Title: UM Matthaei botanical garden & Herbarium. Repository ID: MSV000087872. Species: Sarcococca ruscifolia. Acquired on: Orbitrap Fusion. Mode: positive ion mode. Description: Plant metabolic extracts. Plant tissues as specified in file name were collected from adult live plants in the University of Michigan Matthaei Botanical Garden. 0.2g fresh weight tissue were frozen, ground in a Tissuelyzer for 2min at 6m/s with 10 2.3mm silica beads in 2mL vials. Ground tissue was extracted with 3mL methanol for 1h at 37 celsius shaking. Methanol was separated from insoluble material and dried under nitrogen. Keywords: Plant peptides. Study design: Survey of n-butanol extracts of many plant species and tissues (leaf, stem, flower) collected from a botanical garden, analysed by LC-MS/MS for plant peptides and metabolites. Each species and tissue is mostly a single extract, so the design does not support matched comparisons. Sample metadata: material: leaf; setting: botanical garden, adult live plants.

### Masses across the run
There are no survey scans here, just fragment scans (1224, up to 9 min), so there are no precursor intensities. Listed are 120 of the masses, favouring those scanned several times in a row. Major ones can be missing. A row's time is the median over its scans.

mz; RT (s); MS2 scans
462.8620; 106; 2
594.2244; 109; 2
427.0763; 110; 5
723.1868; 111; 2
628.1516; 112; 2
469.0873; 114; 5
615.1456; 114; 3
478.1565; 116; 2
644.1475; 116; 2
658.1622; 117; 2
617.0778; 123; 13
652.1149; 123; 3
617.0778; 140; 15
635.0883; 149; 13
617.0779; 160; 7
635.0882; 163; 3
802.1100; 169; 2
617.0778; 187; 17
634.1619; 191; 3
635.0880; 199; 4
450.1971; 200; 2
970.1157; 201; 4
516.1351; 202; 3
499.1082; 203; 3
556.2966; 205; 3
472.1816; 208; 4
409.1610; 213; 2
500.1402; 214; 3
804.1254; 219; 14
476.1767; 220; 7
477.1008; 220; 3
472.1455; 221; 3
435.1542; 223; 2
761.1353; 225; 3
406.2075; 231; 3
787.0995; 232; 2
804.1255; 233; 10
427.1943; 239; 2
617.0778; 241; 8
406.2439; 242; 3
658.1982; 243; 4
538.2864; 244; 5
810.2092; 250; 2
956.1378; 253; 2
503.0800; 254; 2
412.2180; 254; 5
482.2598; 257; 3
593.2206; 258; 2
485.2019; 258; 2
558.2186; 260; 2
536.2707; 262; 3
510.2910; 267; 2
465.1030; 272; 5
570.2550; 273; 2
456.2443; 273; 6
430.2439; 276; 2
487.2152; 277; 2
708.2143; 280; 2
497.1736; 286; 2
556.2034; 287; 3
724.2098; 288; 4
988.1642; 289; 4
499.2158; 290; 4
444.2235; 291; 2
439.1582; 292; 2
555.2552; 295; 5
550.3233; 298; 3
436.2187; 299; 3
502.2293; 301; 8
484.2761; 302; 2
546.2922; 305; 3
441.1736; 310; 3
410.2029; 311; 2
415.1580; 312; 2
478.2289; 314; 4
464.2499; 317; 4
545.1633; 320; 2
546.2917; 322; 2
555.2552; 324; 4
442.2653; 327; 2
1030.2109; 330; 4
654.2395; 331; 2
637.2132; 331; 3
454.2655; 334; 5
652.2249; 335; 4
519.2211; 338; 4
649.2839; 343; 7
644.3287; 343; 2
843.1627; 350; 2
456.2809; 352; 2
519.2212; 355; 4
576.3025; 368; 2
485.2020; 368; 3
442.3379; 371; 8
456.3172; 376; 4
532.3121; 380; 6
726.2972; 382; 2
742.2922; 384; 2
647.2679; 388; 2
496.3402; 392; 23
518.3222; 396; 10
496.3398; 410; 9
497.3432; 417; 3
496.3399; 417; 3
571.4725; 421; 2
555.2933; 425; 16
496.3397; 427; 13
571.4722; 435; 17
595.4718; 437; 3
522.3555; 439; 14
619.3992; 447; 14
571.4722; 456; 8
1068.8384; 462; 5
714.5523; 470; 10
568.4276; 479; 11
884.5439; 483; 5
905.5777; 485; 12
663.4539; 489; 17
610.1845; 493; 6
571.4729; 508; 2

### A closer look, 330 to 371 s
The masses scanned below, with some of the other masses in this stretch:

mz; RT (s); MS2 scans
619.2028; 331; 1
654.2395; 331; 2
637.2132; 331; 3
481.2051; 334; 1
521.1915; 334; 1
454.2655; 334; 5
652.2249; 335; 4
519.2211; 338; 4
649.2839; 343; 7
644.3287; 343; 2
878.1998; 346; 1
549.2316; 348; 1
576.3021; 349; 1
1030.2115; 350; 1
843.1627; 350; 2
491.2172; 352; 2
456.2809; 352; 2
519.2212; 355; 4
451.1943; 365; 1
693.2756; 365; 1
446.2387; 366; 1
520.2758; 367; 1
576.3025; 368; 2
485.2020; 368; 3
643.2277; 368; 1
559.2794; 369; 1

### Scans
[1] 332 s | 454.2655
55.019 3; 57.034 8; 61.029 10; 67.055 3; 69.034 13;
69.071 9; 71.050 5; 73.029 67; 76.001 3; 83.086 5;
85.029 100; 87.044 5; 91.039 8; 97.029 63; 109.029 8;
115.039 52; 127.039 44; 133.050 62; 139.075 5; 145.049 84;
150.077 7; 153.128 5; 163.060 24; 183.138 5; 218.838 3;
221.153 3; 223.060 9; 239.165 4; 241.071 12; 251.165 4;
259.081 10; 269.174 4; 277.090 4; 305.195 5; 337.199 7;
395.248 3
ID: Assigned ions: 145.049 C6H9O4+, 85.029 C4H5O2+, 73.029 C3H5O2+. Ion C20H40NO10+, likely [M+NH4]+ of C20H36O10; structure open. Confidence 0.96.

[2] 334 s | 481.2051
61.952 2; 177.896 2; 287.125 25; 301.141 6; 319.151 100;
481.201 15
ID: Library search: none. Formula candidates: C22H34NaO10+, score 0.25. Precursor loses C6H10O5 to 319.151.

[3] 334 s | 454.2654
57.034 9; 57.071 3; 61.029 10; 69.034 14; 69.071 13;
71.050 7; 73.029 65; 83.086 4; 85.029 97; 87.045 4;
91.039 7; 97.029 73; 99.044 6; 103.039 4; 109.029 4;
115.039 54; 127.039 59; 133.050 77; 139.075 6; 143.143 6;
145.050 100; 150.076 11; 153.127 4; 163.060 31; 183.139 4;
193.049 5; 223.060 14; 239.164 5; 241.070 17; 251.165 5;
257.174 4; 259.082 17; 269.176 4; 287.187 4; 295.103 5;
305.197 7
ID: Fragment formulas: 145.050 C6H9O4+, 133.050 C5H9O4+, 127.039 C6H7O3+, 97.029 C5H5O2+, 85.029 C4H5O2+, 73.029 C3H5O2+. Ion C20H40NO10+, likely [M+NH4]+ of C20H36O10; structure open. Confidence 1.00. Class: Fatty Acyls.

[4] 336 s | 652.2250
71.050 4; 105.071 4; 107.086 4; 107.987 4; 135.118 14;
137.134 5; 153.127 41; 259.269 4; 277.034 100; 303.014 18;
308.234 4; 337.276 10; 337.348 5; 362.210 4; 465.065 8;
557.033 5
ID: Assigned product ions: 465.065 C20H17O13+, 277.034 C13H9O7+, 153.127 C10H17O+, 135.118 C10H15+. Ion C30H38NO15+, likely [M+NH4]+ of C30H34O15; structure open. Confidence 0.78. Class: Tannins.
Chance of each structure for C30H34O15 [M+NH4]+: CC(C)(O)C1CC=C(COC2OC3COC(=O)c4cc(O)c(O)c(O)c4-c4c(cc(O)c(O)c4O)C(=O)OC3C(O)C2O)CC1 (0.46) | something else (0.54)

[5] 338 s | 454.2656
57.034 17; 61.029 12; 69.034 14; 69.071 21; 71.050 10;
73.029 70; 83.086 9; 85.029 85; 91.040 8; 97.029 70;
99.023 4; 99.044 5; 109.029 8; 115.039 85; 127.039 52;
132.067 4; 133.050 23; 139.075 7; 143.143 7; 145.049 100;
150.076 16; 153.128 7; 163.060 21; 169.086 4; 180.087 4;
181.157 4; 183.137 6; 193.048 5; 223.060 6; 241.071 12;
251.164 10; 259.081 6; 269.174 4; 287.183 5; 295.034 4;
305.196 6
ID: Peaks explained: 145.049 C6H9O4+, 85.029 C4H5O2+. Ion C20H40NO10+, likely [M+NH4]+ of C20H36O10; structure open. Confidence 0.95.

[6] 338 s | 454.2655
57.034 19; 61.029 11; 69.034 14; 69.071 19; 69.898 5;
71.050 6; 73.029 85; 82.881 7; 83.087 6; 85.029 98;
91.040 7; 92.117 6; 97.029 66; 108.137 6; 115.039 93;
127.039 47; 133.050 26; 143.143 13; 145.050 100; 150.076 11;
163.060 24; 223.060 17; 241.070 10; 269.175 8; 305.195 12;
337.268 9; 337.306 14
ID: Assigned ions: 145.050 C6H9O4+, 127.039 C6H7O3+, 115.039 C5H7O3+, 97.029 C5H5O2+, 85.029 C4H5O2+, 73.029 C3H5O2+. Ion C20H40NO10+, likely [M+NH4]+ of C20H36O10; structure open. Confidence 0.99.

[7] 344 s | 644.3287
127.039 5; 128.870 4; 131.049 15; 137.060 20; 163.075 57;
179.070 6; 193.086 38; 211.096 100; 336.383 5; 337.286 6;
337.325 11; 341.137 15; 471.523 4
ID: Ion C31H50NO13+, likely [M+NH4]+ of C31H46O13; structure open. This scan alone may not settle the call. Confidence 0.71.

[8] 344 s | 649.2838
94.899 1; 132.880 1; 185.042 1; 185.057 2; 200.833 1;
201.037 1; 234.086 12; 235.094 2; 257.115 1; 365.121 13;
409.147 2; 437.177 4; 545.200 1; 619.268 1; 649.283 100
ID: Comes out with scan 7, and together they fit one molecule, C31H46O13, as [M+NH4]+ there and [M+Na]+ here. So this ion is probably C31H46NaO13+.

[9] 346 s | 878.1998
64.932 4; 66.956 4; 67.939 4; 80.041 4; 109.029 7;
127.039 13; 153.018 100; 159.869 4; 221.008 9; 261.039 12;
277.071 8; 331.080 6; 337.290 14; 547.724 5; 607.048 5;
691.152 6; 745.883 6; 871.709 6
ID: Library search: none. Formula: undetermined. Small ions: 127.039 C6H7O3+, 109.029 C6H5O2+.

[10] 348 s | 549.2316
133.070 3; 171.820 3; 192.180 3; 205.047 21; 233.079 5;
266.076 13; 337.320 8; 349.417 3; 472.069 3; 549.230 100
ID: Ion formula probably C26H38NaO11+. This scan alone may not settle the call. Confidence 0.82.
Chance of each structure for C26H38O11 [M+Na]+: C=CC(C)(O)CCC=C(C)C(=O)OCC1CCC2C(C=O)=COC(OC3OC(CO)C(O)C(O)C3O)C12 (0.19) | CC(=CCO)CCC=C(C)C(=O)OC1CC(C)C2C(OC3OC(CO)C(O)C(O)C3O)OC=C(C=O)C12 (0.05) | something else (0.76)

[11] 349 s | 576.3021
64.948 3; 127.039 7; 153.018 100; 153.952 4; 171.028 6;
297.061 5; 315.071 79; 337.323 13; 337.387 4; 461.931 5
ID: Fragment formulas: 315.071 C13H15O9+, 297.061 C13H13O8+, 171.028 C7H7O5+, 153.018 C7H5O4+, 127.039 C6H7O3+. Ion C27H46NO12+, likely [M+NH4]+ of C27H42O12; structure open. Confidence 0.92.

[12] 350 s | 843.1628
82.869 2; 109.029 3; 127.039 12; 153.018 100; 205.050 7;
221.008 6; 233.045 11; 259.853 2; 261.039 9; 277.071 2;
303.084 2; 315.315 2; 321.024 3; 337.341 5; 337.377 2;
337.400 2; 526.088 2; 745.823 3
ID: Ion formula probably C38H35O22+. Confidence 0.83. Class: Tannins. This scan alone may not settle the call.

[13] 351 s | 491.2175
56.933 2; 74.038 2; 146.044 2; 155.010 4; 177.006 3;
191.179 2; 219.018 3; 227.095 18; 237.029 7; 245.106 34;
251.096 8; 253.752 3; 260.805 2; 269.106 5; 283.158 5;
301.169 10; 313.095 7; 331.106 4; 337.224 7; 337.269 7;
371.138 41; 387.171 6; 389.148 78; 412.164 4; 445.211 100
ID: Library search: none. Formula candidates: C20H35N4O8S+, score 0.21.

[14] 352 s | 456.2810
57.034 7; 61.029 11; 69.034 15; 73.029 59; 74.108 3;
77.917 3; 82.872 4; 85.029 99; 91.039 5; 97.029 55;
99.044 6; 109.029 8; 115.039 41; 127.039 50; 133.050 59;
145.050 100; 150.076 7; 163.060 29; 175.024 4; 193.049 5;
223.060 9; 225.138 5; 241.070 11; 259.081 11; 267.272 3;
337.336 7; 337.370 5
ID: Tentatively CCCCCCCCOC1OC(COC2OC(C)C(O)C(O)C2O)C(O)C(O)C1O or a related isomer (C20H38O10, [M+NH4]+). Confidence 0.52. Class: Fatty Acyls.

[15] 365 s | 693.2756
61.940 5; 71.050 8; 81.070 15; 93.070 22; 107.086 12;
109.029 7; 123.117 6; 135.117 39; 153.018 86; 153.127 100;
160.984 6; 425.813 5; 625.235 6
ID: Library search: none. Formula candidates: C34H45O15+, score 0.89. Top candidate: [M+H]+ of C34H44O15. Under C34H45O15+: fragments: 153.127 C10H17O+, 153.018 C7H5O4+.

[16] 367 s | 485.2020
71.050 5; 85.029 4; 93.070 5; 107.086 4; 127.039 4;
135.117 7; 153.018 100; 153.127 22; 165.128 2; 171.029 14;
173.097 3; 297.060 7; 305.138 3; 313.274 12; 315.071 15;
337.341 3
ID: Assigned product ions: 315.071 C13H15O9+, 171.029 C7H7O5+, 153.127 C10H17O+, 153.018 C7H5O4+. Composition C23H33O11+; not identified further. Confidence 1.00.

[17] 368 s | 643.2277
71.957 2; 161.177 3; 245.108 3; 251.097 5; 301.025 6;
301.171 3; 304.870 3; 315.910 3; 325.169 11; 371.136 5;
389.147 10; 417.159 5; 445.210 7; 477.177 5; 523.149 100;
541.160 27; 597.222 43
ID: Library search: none. Formula candidates: C27H39N4O12S+, score 0.19. Precursor loses CH2O2 to 597.222.

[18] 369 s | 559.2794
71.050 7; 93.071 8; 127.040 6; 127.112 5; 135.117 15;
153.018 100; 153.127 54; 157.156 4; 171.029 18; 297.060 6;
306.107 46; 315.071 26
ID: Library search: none. Formula: undetermined. Small ions: 171.029 C7H7O5+, 153.127 C10H17O+, 135.117 C10H15+, 127.112 C8H15O+, 127.040 C6H7O3+.

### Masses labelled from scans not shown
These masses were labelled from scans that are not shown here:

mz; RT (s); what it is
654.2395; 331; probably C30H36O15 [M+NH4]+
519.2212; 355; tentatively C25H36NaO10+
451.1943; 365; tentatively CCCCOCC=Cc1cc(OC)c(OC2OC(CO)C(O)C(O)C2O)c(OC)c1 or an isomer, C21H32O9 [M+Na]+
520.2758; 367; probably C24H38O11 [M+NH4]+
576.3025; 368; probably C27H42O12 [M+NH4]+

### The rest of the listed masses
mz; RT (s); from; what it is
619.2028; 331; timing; probably [M+H-H2O]+ of the molecule that gives 654.2395 (C30H36O15)
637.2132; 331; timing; probably [M+H]+ of the molecule that gives 654.2395 (C30H36O15)
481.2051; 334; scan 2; unlabelled
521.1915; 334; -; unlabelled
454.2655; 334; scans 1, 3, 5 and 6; probably C20H36O10 [M+NH4]+
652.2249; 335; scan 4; probably C30H34O15 [M+NH4]+
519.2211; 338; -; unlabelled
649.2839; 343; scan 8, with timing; probably [M+Na]+ of the molecule that gives 644.3287 (C31H46O13)
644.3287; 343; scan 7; probably C31H46O13 [M+NH4]+
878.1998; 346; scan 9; unlabelled
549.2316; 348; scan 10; tentatively C26H38NaO11+
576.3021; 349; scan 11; probably C27H42O12 [M+NH4]+
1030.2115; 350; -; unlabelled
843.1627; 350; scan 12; tentatively C38H35O22+
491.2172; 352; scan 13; unlabelled
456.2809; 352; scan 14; tentatively CCCCCCCCOC1OC(COC2OC(C)C(O)C(O)C2O)C(O)C(O)C1O or an isomer, C20H38O10 [M+NH4]+
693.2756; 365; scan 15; unlabelled
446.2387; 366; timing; probably [M+NH4]+ of the molecule that gives 451.1943 (C21H32O9)
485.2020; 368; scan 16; C23H33O11+
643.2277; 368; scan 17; unlabelled
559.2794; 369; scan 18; unlabelled

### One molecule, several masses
- At 331 s, 3 masses probably come from one molecule, C30H36O15: 654.2395 [M+NH4]+, 637.2132 [M+H]+ and 619.2028 [M+H-H2O]+.
- At 343 s, 2 masses probably come from one molecule, C31H46O13: 644.3287 [M+NH4]+ and 649.2839 [M+Na]+.
- At 365 s, 2 masses probably come from one molecule, tentatively CCCCOCC=Cc1cc(OC)c(OC2OC(CO)C(O)C(O)C2O)c(OC)c1 or an isomer (C21H32O9): 451.1943 [M+Na]+ and 446.2387 [M+NH4]+.